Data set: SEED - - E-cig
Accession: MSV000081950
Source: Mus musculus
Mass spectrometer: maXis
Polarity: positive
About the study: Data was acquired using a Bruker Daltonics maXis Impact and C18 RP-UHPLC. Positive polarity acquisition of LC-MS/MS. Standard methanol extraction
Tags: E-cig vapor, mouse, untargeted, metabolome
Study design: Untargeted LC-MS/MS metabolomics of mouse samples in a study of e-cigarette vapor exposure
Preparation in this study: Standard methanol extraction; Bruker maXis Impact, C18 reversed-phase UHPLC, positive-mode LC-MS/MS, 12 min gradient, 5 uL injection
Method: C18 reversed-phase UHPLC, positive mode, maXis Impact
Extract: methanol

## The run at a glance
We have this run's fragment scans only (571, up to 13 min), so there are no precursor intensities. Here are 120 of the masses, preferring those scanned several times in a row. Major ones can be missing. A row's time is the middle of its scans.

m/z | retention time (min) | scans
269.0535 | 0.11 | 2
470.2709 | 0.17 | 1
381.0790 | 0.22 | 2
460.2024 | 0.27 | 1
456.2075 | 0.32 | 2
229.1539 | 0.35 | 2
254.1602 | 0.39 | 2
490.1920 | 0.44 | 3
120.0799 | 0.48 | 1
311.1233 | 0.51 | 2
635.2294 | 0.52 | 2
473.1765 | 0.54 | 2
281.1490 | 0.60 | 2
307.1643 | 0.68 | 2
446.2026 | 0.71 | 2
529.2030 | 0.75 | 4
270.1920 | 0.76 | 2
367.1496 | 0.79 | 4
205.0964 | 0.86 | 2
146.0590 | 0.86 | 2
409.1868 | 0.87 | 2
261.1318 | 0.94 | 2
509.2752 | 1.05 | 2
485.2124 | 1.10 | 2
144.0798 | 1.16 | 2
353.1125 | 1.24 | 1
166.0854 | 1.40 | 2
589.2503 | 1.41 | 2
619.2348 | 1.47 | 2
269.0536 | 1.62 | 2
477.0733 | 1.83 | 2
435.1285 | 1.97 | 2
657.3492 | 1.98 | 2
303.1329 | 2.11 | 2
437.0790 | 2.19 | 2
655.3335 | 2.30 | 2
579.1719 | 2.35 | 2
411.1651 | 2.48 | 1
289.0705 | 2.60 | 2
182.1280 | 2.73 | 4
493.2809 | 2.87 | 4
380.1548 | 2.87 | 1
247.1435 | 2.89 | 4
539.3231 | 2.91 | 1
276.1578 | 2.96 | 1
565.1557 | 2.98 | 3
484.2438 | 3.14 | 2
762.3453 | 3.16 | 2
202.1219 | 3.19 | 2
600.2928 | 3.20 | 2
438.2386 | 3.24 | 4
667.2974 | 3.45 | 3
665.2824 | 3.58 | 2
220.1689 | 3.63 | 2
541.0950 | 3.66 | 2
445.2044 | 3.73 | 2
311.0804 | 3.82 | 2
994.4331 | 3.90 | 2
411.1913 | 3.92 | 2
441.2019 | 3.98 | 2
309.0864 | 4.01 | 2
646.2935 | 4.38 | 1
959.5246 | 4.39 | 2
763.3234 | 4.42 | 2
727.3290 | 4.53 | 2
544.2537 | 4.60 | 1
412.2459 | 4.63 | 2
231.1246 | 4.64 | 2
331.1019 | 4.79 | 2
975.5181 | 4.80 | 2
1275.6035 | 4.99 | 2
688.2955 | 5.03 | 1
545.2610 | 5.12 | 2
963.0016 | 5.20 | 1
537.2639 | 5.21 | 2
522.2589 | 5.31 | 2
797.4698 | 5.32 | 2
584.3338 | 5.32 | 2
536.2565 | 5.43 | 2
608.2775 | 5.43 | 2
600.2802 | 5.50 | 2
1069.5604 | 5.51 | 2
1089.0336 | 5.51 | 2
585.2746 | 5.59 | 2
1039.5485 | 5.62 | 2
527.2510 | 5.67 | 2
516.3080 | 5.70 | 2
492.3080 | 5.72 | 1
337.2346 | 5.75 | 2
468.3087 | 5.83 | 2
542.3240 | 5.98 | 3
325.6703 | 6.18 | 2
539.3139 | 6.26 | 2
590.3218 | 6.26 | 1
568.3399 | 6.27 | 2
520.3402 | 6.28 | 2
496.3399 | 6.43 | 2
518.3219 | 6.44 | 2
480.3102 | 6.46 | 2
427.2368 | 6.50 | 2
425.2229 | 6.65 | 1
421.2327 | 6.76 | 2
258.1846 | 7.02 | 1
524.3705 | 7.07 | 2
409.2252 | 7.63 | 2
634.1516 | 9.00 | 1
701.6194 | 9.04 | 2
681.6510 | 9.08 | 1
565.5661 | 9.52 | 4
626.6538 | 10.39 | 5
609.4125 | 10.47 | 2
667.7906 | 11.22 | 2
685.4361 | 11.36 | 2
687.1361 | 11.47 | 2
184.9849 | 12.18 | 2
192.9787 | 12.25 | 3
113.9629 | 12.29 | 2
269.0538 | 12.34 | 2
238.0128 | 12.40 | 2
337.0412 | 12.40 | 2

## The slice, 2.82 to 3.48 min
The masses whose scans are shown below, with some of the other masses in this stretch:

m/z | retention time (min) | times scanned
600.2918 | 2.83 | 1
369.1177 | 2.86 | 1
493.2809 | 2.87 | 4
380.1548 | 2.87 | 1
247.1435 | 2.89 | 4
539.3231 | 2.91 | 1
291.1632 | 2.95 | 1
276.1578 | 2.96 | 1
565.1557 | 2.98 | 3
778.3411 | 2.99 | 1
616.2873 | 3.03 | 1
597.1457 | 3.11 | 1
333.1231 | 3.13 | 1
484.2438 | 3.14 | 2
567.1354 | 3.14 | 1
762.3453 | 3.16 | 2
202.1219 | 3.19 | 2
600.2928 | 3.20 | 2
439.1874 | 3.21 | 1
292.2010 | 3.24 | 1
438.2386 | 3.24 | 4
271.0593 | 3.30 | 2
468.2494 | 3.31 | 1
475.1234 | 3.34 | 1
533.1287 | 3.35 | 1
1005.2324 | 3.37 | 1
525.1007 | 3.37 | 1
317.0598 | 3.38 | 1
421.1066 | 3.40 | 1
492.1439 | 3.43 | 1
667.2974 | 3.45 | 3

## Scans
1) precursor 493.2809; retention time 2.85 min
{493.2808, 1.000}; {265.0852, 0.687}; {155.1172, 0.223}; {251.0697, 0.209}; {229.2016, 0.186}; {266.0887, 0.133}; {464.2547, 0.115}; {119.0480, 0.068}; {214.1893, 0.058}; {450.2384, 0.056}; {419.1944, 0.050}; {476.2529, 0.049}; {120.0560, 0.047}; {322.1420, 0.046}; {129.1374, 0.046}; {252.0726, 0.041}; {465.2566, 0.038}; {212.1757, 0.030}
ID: [M+H]+ of C28H36N4O4; a weak lead is O=C1C2c3cc(ccc3OC2c2ccc(O)cc2)C2CC(O)=NCCCN1CCCCNCCCN2 or something close to it.
Ranked candidates for C28H36N4O4 [M+H]+: O=C1C2c3cc(ccc3OC2c2ccc(O)cc2)C2CC(O)=NCCCN1CCCCNCCCN2 0.35 | O=C1CC2NCCCNCCCCN(CCCN1)C(=O)C=Cc1ccc(O)c(c1)Oc1ccc2cc1 0.12 | O=C1CC2NCCCNCCCCN(CCCN1)C(=O)C1c3c(cccc32)OC1c1ccc(O)cc1 0.11 | O=C1CC2NCCCCNCCCN(CCCN1)C(=O)C1c3cc2ccc3OC1c1ccc(O)cc1 0.06 | something else 0.36
Peak assignments: 493.2808 precursor | 476.2529 C28H34N3O4+ (NH3 lost) | 464.2547 C27H34N3O4+ (CH3N lost) | 450.2384 C26H32N3O4+ (C2H5N lost) | 419.1944 C25H27N2O4+ (C3H10N2 lost) | 322.1420 C20H20NO3+ | 265.0852 C17H13O3+ | 251.0697 C16H11O3+ | 229.2016 C11H25N4O+ | 214.1893 C11H24N3O+ | 212.1757 C11H22N3O+ | 155.1172 C8H15N2O+ | 129.1374 C7H17N2+ | 120.0560 C6H6N3+ | 119.0480 C8H7O+

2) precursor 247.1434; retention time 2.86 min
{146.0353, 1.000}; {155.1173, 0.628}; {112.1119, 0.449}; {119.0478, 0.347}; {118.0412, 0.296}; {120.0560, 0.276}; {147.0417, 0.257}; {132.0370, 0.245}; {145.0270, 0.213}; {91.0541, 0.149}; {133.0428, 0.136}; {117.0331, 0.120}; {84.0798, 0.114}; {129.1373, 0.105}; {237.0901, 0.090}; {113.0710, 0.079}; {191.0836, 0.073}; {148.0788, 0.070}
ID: Candidate ion formulas, none certain: C14H19N2O2+, score 0.59. Under C14H19N2O2+: fragments: 155.1173 C8H15N2O+, 145.0270 C9H5O2+, 119.0478 C8H7O+, 117.0331 C8H5O+, 113.0710 C5H9N2O+, 112.1119 C7H14N+, 91.0541 C7H7+, 84.0798 C5H10N+. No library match.

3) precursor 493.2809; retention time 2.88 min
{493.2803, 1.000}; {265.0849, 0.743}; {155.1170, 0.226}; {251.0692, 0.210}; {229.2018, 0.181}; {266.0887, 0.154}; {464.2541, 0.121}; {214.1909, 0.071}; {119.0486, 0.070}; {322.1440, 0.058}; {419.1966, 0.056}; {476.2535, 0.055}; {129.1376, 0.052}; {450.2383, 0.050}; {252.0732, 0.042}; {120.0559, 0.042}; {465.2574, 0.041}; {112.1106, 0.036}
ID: [M+H]+ of C28H36N4O4; a weak lead is O=C1C2c3cc(ccc3OC2c2ccc(O)cc2)C2CC(O)=NCCCN1CCCCNCCCN2 or something close to it.
Ranked candidates for C28H36N4O4 [M+H]+: O=C1C2c3cc(ccc3OC2c2ccc(O)cc2)C2CC(O)=NCCCN1CCCCNCCCN2 0.35 | O=C1CC2NCCCNCCCCN(CCCN1)C(=O)C=Cc1ccc(O)c(c1)Oc1ccc2cc1 0.12 | O=C1CC2NCCCNCCCCN(CCCN1)C(=O)C1c3c(cccc32)OC1c1ccc(O)cc1 0.11 | O=C1CC2NCCCCNCCCN(CCCN1)C(=O)C1c3cc2ccc3OC1c1ccc(O)cc1 0.06 | something else 0.36
Peak assignments: 493.2803 precursor | 476.2535 C28H34N3O4+ (NH3 lost) | 464.2541 C27H34N3O4+ (CH3N lost) | 450.2383 C26H32N3O4+ (C2H5N lost) | 419.1966 C25H27N2O4+ (C3H10N2 lost) | 322.1440 C20H20NO3+ | 265.0849 C17H13O3+ | 251.0692 C16H11O3+ | 229.2018 C11H25N4O+ | 214.1909 C11H24N3O+ | 155.1170 C8H15N2O+ | 129.1376 C7H17N2+ | 120.0559 C6H6N3+ | 119.0486 C8H7O+ | 112.1106 C7H14N+

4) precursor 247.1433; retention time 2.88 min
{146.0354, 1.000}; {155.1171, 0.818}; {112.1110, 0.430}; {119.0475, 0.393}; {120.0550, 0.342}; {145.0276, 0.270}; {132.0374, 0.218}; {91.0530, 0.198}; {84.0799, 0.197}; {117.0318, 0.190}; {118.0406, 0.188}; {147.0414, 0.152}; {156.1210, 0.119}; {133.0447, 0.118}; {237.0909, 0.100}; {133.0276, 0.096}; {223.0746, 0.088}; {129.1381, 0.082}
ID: Candidate ion formulas, none certain: C14H19N2O2+, score 0.62. Under C14H19N2O2+: fragment formulas: 155.1171 C8H15N2O+, 145.0276 C9H5O2+, 133.0276 C8H5O2+, 119.0475 C8H7O+, 117.0318 C8H5O+, 112.1110 C7H14N+, 91.0530 C7H7+, 84.0799 C5H10N+. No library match.

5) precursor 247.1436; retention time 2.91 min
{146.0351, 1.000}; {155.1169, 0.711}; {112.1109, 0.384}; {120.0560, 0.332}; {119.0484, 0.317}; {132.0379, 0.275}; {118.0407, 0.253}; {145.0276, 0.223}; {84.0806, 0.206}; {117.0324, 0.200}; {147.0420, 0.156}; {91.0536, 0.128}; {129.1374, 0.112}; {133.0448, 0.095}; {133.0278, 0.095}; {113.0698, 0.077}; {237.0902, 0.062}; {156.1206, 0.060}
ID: Candidate ion formulas, none certain: C14H19N2O2+, score 0.68. Under C14H19N2O2+: fragment formulas: 155.1169 C8H15N2O+, 147.0420 C9H7O2+, 145.0276 C9H5O2+, 133.0278 C8H5O2+, 119.0484 C8H7O+, 117.0324 C8H5O+, 113.0698 C5H9N2O+, 112.1109 C7H14N+, 91.0536 C7H7+, 84.0806 C5H10N+. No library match.

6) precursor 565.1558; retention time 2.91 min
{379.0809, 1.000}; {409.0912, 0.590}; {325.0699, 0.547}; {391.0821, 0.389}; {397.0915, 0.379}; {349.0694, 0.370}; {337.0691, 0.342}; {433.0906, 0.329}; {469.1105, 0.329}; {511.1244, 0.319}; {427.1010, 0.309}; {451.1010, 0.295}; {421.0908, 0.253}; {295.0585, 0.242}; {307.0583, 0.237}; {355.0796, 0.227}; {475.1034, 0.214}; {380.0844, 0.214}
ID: The ion is C26H29O14+. Class: Flavonoids.
Peak assignments: 511.1244 C26H23O11+ (3 H2O lost) | 469.1105 C24H21O10+ | 451.1010 C24H19O9+ | 433.0906 C24H17O8+ | 427.1010 C22H19O9+ | 421.0908 C23H17O8+ | 397.0915 C21H17O8+ | 391.0821 C15H19O12+ | 355.0796 C19H15O7+ | 337.0691 C19H13O6+ | 325.0699 C18H13O6+ | 307.0583 C18H11O5+ | 295.0585 C17H11O5+

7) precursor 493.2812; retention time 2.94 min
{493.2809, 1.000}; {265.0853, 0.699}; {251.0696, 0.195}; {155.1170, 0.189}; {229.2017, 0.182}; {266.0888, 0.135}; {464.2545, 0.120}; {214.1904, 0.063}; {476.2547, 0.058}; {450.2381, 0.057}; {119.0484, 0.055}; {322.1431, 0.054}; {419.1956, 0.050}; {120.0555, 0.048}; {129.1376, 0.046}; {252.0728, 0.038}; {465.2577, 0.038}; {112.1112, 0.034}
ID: [M+H]+ of C28H36N4O4; a weak lead is O=C1C2c3cc(ccc3OC2c2ccc(O)cc2)C2CC(O)=NCCCN1CCCCNCCCN2 or something close to it.
Ranked candidates for C28H36N4O4 [M+H]+: O=C1C2c3cc(ccc3OC2c2ccc(O)cc2)C2CC(O)=NCCCN1CCCCNCCCN2 0.35 | O=C1CC2NCCCNCCCCN(CCCN1)C(=O)C=Cc1ccc(O)c(c1)Oc1ccc2cc1 0.12 | O=C1CC2NCCCNCCCCN(CCCN1)C(=O)C1c3c(cccc32)OC1c1ccc(O)cc1 0.11 | O=C1CC2NCCCCNCCCN(CCCN1)C(=O)C1c3cc2ccc3OC1c1ccc(O)cc1 0.06 | something else 0.36
Peak assignments: 493.2809 precursor | 476.2547 C28H34N3O4+ (NH3 lost) | 464.2545 C27H34N3O4+ (CH3N lost) | 450.2381 C26H32N3O4+ (C2H5N lost) | 419.1956 C25H27N2O4+ (C3H10N2 lost) | 322.1431 C20H20NO3+ | 265.0853 C17H13O3+ | 251.0696 C16H11O3+ | 229.2017 C11H25N4O+ | 214.1904 C11H24N3O+ | 155.1170 C8H15N2O+ | 129.1376 C7H17N2+ | 120.0555 C6H6N3+ | 119.0484 C8H7O+ | 112.1112 C7H14N+

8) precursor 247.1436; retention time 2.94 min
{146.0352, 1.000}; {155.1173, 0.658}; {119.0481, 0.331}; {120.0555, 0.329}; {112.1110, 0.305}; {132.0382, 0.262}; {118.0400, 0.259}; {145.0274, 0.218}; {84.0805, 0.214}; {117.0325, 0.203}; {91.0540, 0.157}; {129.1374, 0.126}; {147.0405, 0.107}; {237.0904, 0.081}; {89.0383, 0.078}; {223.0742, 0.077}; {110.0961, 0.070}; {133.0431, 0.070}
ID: Candidate ion formulas, none certain: C14H19N2O2+, score 0.58. Under C14H19N2O2+: assigned ions: 155.1173 C8H15N2O+, 145.0274 C9H5O2+, 119.0481 C8H7O+, 117.0325 C8H5O+, 112.1110 C7H14N+, 110.0961 C7H12N+, 91.0540 C7H7+, 89.0383 C7H5+, 84.0805 C5H10N+. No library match.

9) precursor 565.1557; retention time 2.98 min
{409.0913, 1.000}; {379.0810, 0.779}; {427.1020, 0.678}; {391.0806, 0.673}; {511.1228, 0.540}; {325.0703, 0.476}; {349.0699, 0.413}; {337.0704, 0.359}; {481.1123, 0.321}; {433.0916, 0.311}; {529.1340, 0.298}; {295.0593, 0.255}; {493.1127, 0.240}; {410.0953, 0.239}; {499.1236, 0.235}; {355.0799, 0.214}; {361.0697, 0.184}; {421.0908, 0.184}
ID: The ion is C26H29O14+.
Peak assignments: 529.1340 C26H25O12+ (2 H2O lost) | 511.1228 C26H23O11+ (3 H2O lost) | 499.1236 C25H23O11+ | 493.1127 C26H21O10+ | 481.1123 C25H21O10+ | 427.1020 C22H19O9+ | 421.0908 C23H17O8+ | 355.0799 C19H15O7+ | 337.0704 C19H13O6+ | 325.0703 C18H13O6+ | 295.0593 C17H11O5+

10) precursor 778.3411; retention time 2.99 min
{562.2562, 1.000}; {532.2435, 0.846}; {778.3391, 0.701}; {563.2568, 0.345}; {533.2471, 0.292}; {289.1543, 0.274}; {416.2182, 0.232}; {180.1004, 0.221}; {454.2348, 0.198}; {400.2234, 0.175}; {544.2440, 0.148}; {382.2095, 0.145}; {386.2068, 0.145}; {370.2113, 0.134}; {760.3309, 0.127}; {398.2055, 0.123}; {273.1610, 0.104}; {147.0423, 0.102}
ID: Mass differences fit H2O to 760.3309, C12H20O10 to 454.2348. No confident formula. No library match.

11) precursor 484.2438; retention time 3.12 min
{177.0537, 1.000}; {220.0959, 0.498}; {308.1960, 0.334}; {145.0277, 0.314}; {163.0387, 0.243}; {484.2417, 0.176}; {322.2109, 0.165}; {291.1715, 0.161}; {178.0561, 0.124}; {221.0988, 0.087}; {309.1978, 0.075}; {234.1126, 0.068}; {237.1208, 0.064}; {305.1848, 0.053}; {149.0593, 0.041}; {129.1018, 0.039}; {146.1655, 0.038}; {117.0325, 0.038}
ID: Formula C26H33N3O6, ion [M+H]+. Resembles Caffeoyl,feruloyl-spermidine (COc1cc(C=CC(=O)NCCCCNCCCNC(=O)C=Cc2ccc(O)c(O)c2)ccc1O) but not peak for peak; possibly an isomer. Belongs to Phenylpropanoids and polyketides > Cinnamic acids and derivatives.
Peak assignments: 484.2417 precursor | 322.2109 C17H28N3O3+ | 308.1960 C16H26N3O3+ | 291.1715 C21H23O+ | 220.0959 C12H14NO3+ | 177.0537 C10H9O3+ | 163.0387 C9H7O3+

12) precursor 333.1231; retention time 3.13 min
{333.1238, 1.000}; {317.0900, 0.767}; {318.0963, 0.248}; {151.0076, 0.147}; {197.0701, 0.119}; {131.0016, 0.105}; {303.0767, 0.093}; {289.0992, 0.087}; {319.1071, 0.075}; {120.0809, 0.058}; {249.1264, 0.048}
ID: Likely formula C20H16N2O3 ([M+H]+, ion C20H17N2O3+).
Peak assignments: 333.1238 precursor | 319.1071 C19H15N2O3+ (CH2 lost) | 317.0900 C19H13N2O3+ (CH4 lost) | 303.0767 C18H11N2O3+ (C2H6 lost) | 249.1264 C18H17O+ (C2N2O2 lost) | 197.0701 C12H9N2O+ | 120.0809 C8H10N+

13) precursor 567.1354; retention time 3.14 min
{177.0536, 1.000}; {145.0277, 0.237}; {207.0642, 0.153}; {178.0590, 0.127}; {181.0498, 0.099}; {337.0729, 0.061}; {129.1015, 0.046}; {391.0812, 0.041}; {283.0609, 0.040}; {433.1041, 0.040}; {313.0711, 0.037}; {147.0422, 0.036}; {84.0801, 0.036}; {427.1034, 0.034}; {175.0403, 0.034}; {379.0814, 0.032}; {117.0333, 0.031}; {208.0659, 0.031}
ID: Ion formula probably C25H27O15+.
Ranked candidates for C25H26O15 [M+H]+: COc1cc(C=CC(=O)OC(C(=O)O)C(O)C(O)C(OC(=O)c2cc(OC)c(O)c(OC)c2)C(=O)O)ccc1O (in silico) 0.13 | something else 0.87
Peak assignments: 391.0812 C22H15O7+ | 337.0729 C12H17O11+ | 207.0642 C11H11O4+ | 181.0498 C9H9O4+ | 177.0536 C10H9O3+ | 145.0277 C9H5O2+

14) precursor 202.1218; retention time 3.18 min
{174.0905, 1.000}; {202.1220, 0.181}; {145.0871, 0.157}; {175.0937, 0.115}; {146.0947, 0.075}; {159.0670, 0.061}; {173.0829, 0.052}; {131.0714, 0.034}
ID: [M+H]+ of C13H15NO; best candidate, uncertain: 6-ethoxy-2,4-dimethylquinoline, CCOc1ccc2nc(C)cc(C)c2c1.
Ranked candidates for C13H15NO [M+H]+: 6-ethoxy-2,4-dimethylquinoline, CCOc1ccc2nc(C)cc(C)c2c1 0.68 | something else 0.32
Peak assignments: 202.1220 precursor | 174.0905 C11H12NO+ (C2H4 lost) | 146.0947 C10H12N+ (C3H4O lost)

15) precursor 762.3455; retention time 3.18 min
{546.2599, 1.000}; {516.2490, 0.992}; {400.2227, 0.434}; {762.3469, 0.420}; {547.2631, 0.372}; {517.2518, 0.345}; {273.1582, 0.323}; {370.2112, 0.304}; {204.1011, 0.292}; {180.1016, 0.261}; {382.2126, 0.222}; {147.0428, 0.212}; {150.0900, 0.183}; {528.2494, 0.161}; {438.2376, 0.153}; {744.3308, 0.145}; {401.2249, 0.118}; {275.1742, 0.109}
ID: Ion formula probably C37H52N3O14+.
Peak assignments: 762.3469 precursor | 744.3308 C37H50N3O13+ (H2O lost) | 438.2376 C25H32N3O4+ | 275.1742 C16H23N2O2+ | 273.1582 C16H21N2O2+ | 204.1011 C12H14NO2+ | 180.1016 C10H14NO2+ | 150.0900 C9H12NO+ | 147.0428 C9H7O2+

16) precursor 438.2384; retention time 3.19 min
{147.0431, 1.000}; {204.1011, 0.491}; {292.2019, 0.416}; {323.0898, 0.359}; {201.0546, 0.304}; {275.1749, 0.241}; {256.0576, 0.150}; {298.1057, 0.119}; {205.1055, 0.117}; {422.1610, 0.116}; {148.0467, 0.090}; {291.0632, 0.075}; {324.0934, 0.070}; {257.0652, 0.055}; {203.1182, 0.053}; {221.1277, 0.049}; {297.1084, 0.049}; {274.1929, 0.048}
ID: [M+H]+ of C25H31N3O4; probably Dicoumaroyl Spermidine, O=C(C=Cc1ccc(O)cc1)NCCCCNCCCNC(=O)C=Cc1ccc(O)cc1 or a near isomer.
Ranked candidates for C25H31N3O4 [M+H]+: Dicoumaroyl Spermidine, O=C(C=Cc1ccc(O)cc1)NCCCCNCCCNC(=O)C=Cc1ccc(O)cc1 0.40 | O=C1CC(c2ccc(O)cc2)NCCCN(C(=O)C=Cc2ccc(O)cc2)CCCCN1 0.10 | something else 0.50
Peak assignments: 298.1057 C17H16NO4+ | 297.1084 C18H17O4+ | 275.1749 C16H23N2O2+ | 256.0576 C14H10NO4+ | 221.1277 C12H17N2O2+ | 204.1011 C12H14NO2+ | 203.1182 C12H15N2O+ | 201.0546 C12H9O3+ | 147.0431 C9H7O2+

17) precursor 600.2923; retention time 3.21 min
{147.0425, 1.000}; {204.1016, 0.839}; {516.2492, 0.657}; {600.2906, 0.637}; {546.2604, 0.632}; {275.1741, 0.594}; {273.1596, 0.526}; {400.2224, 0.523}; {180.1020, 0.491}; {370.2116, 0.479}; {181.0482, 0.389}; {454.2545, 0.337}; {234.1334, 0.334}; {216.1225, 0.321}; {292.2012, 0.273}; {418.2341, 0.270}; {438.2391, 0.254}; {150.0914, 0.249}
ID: Likely formula C31H41N3O9 ([M+H]+, ion C31H42N3O9+).
Ranked candidates for C31H41N3O9 [M+H]+: O=C(C=Cc1ccc(O)cc1)NCCCN(CCCCNCC(=O)C(O)C(O)C(O)CO)C(=O)C=Cc1ccc(O)cc1 (in silico) 0.14 | something else 0.86
Peak assignments: 600.2906 precursor | 546.2604 C31H36N3O6+ (3 H2O lost) | 516.2492 C30H34N3O5+ | 292.2012 C16H26N3O2+ | 275.1741 C16H23N2O2+ | 273.1596 C16H21N2O2+ | 234.1334 C10H20NO5+ | 216.1225 C10H18NO4+ | 204.1016 C12H14NO2+ | 181.0482 C9H9O4+ | 180.1020 C10H14NO2+ | 150.0914 C9H12NO+ | 147.0425 C9H7O2+

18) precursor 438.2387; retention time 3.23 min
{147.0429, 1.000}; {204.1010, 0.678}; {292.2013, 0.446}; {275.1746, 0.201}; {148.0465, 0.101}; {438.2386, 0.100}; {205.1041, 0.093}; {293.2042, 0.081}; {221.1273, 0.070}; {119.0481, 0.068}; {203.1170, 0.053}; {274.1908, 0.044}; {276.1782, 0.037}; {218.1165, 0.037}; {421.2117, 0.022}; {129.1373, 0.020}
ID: Putatively Dicoumaroyl Spermidine (C25H31N3O4, [M+H]+): O=C(C=Cc1ccc(O)cc1)NCCCCNCCCNC(=O)C=Cc1ccc(O)cc1. Class: Benzenoids / Benzene and substituted derivatives.
Peak assignments: 438.2386 precursor | 421.2117 C25H29N2O4+ (NH3 lost) | 292.2013 C16H26N3O2+ | 275.1746 C16H23N2O2+ | 274.1908 C16H24N3O+ | 221.1273 C12H17N2O2+ (piece *NCCCNC(=O)C=Cc1ccc(O)cc1) | 204.1010 C12H14NO2+ (piece *CCCNC(=O)C=Cc1ccc(O)cc1) | 203.1170 C12H15N2O+ | 147.0429 C9H7O2+ coumaroyl acylium | 129.1373 C7H17N2+ | 119.0481 C8H7O+ (piece *C=Cc1ccc(O)cc1)

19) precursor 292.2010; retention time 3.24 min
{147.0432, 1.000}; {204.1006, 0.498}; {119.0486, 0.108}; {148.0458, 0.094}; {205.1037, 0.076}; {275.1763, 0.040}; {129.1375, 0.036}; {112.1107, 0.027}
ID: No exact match. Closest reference: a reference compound, NCCCCNCCCNC(=O)C=Cc1ccccc1 ([M+H]+ 276.2070), shifted by +15.9949 (+O). 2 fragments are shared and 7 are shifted. That gives C16H25N3O2 ([M+H]+). The link is tentative.
Peak assignments: 275.1763 C16H23N2O2+ (NH3 lost) | 204.1006 C12H14NO2+ (C4H12N2 lost) | 147.0432 C9H7O2+ | 119.0486 C8H7O+ | 112.1107 C7H14N+

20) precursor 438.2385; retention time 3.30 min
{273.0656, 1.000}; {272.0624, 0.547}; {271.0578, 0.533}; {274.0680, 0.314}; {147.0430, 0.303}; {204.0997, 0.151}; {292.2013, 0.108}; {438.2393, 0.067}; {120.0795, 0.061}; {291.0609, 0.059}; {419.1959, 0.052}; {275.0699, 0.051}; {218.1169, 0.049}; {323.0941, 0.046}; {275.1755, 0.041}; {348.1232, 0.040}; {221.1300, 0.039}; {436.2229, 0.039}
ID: The ion is C25H32N3O4+. Some main peaks are unassigned, so the spectrum may be mixed.

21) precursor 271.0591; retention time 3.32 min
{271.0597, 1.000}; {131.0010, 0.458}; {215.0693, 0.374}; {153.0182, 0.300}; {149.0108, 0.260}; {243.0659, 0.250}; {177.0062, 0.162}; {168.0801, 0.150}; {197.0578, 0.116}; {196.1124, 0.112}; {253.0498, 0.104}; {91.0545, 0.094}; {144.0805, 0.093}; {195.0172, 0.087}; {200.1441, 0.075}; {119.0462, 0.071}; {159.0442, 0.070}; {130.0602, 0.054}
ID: The ion is C15H11O5+.

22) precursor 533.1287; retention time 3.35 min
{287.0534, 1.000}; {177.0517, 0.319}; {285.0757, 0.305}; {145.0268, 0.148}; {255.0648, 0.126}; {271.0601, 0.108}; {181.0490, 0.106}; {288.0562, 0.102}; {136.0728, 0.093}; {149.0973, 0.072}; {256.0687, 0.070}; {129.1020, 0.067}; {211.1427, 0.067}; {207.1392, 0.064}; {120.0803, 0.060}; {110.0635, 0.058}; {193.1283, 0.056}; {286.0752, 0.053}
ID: Ion formula probably C25H25O13+. Class: Flavonoids.
Peak assignments: 287.0534 C15H11O6+ | 285.0757 C16H13O5+ | 271.0601 C15H11O5+ | 255.0648 C15H11O4+ | 181.0490 C9H9O4+ | 145.0268 C9H5O2+

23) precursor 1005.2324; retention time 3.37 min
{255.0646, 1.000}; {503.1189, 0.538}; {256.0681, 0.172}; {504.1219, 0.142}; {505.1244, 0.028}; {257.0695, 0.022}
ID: The ion is C48H45O24+.
Peak assignments: 255.0646 C15H11O4+

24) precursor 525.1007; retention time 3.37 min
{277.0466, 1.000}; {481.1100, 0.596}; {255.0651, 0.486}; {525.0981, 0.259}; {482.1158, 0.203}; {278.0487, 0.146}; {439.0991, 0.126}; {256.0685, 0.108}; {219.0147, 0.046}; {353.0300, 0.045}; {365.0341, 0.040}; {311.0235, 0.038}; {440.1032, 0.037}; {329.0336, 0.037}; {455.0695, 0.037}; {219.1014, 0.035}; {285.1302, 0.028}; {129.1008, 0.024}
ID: [M+Na]+ of C24H22O12; probably Malonyldaidzin, O=C(O)CC(=O)OCC1OC(Oc2ccc3c(=O)c(-c4ccc(O)cc4)coc3c2)C(O)C(O)C1O or a near isomer.
Ranked candidates for C24H22O12 [M+Na]+: Malonyldaidzin, O=C(O)CC(=O)OCC1OC(Oc2ccc3c(=O)c(-c4ccc(O)cc4)coc3c2)C(O)C(O)C1O 0.43 | O=C(O)CC(=O)OCC1OC(Oc2cc(O)c3c(=O)c(-c4ccccc4)coc3c2)C(O)C(O)C1O 0.07 | something else 0.50
Peak assignments: 525.0981 precursor | 481.1100 C23H22NaO10+ (CO2 lost) | 255.0651 C15H11O4+

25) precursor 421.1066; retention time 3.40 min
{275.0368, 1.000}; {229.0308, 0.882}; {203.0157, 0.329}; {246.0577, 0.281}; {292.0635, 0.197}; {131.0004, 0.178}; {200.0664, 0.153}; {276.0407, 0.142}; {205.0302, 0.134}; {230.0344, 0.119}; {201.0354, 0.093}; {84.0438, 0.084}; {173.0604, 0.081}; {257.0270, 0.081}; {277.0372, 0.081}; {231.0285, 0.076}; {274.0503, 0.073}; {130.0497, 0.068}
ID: Likely formula C19H20N2O7S ([M+H]+, ion C19H21N2O7S+). Class: Carboxylic acids and derivatives.
Ranked candidates for C19H20N2O7S [M+H]+: CC1=C(SCC(NC(=O)CCC(N)C(=O)O)C(=O)O)C(=O)c2ccccc2C1=O (in silico) 0.15 | NC(CCC(=O)SCC(N=Cc1cc(O)c2ccccc2c1O)C(=O)O)C(=O)O (in silico) 0.03 | NC(CCC(=O)NC(CSCC1=CC(=O)c2ccccc2C1=O)C(=O)O)C(=O)O (in silico) 0.03 | something else 0.79
Peak assignments: 292.0635 C14H14NO4S+ | 277.0372 C10H13O7S+ | 275.0368 C14H11O4S+ | 257.0270 C14H9O3S+ | 229.0308 C13H9O2S+ | 205.0302 C11H9O2S+ | 203.0157 C11H7O2S+ | 201.0354 C12H9OS+ | 130.0497 C5H8NO3+ | 84.0438 C4H6NO+

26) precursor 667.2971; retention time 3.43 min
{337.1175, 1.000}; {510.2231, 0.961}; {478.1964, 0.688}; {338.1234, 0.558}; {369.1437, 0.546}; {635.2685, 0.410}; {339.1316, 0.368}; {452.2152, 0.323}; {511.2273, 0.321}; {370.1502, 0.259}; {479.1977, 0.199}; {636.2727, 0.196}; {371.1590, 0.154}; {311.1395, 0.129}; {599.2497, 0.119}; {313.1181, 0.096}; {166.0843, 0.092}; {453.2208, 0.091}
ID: Likely formula C34H42N4O10 ([M+H]+, ion C34H43N4O10+). Class: Tetrapyrroles and derivatives.
Ranked candidates for C34H42N4O10 [M+H]+: COC(=O)C1C(=O)c2c([nH]c(CC3NC(=O)C(C)=C3CCO)c2C)C1c1[nH]c(CC2NC(=O)C(C(O)CO)=C2C)c(C)c1CCC(=O)O (in silico) 0.16 | something else 0.84
Peak assignments: 635.2685 C33H39N4O9+ (CH4O lost) | 599.2497 C33H35N4O7+ | 452.2152 C25H30N3O5+ | 339.1316 C19H19N2O4+ | 338.1234 C16H20NO7+ | 166.0843 C9H12NO2+

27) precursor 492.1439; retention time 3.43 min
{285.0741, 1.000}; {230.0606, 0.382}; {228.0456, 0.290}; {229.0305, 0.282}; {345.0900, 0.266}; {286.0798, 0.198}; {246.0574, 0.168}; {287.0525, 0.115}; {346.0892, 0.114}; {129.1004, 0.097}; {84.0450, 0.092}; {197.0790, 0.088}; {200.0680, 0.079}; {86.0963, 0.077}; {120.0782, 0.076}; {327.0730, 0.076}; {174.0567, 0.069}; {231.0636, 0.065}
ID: Low-mass fragments fit 86.0963 C5H12N+, 84.0450 C4H6NO+. No confident formula. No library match.

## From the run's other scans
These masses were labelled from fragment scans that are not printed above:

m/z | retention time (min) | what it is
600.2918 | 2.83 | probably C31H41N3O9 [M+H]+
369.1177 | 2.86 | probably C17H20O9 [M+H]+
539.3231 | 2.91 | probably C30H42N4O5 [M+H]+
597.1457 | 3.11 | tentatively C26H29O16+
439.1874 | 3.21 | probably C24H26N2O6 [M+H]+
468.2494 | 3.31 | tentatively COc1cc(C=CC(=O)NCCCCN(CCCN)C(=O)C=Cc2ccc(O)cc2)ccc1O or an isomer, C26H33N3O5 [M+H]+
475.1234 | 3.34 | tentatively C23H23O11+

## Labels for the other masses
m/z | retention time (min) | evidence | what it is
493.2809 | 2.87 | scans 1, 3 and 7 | tentatively O=C1C2c3cc(ccc3OC2c2ccc(O)cc2)C2CC(O)=NCCCN1CCCCNCCCN2 or an isomer, C28H36N4O4 [M+H]+
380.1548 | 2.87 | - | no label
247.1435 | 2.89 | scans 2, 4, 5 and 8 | no label
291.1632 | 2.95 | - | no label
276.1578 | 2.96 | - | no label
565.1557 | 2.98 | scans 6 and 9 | C26H29O14+
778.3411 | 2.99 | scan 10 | no label
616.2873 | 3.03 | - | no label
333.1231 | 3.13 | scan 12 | probably C20H16N2O3 [M+H]+
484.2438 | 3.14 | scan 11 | tentatively Caffeoyl,feruloyl-spermidine or an isomer, C26H33N3O6 [M+H]+
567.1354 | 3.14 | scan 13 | tentatively C25H27O15+
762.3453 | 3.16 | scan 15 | tentatively C37H52N3O14+
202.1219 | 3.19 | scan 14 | tentatively 6-ethoxy-2,4-dimethylquinoline, C13H15NO [M+H]+
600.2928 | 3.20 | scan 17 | probably C31H41N3O9 [M+H]+
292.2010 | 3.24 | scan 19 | probably C16H25N3O2 [M+H]+
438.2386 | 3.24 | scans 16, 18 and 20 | likely Dicoumaroyl Spermidine or an isomer, C25H31N3O4 [M+H]+
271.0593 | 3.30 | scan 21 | probably C15H11O5+
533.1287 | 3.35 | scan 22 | tentatively C25H25O13+
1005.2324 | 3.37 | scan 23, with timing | probably [2M+H]+ of the molecule that gives 525.1007 (likely Malonyldaidzin or an isomer)
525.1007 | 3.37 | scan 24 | likely Malonyldaidzin or an isomer, C24H22O12 [M+Na]+
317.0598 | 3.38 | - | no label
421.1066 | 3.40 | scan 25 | probably C19H20N2O7S [M+H]+
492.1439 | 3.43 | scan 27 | no label
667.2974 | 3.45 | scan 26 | probably C34H42N4O10 [M+H]+

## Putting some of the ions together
- At 3.37 min, 2 masses probably come from one molecule, likely Malonyldaidzin or an isomer (C24H22O12): 525.1007 [M+Na]+ and 1005.2324 [2M+H]+.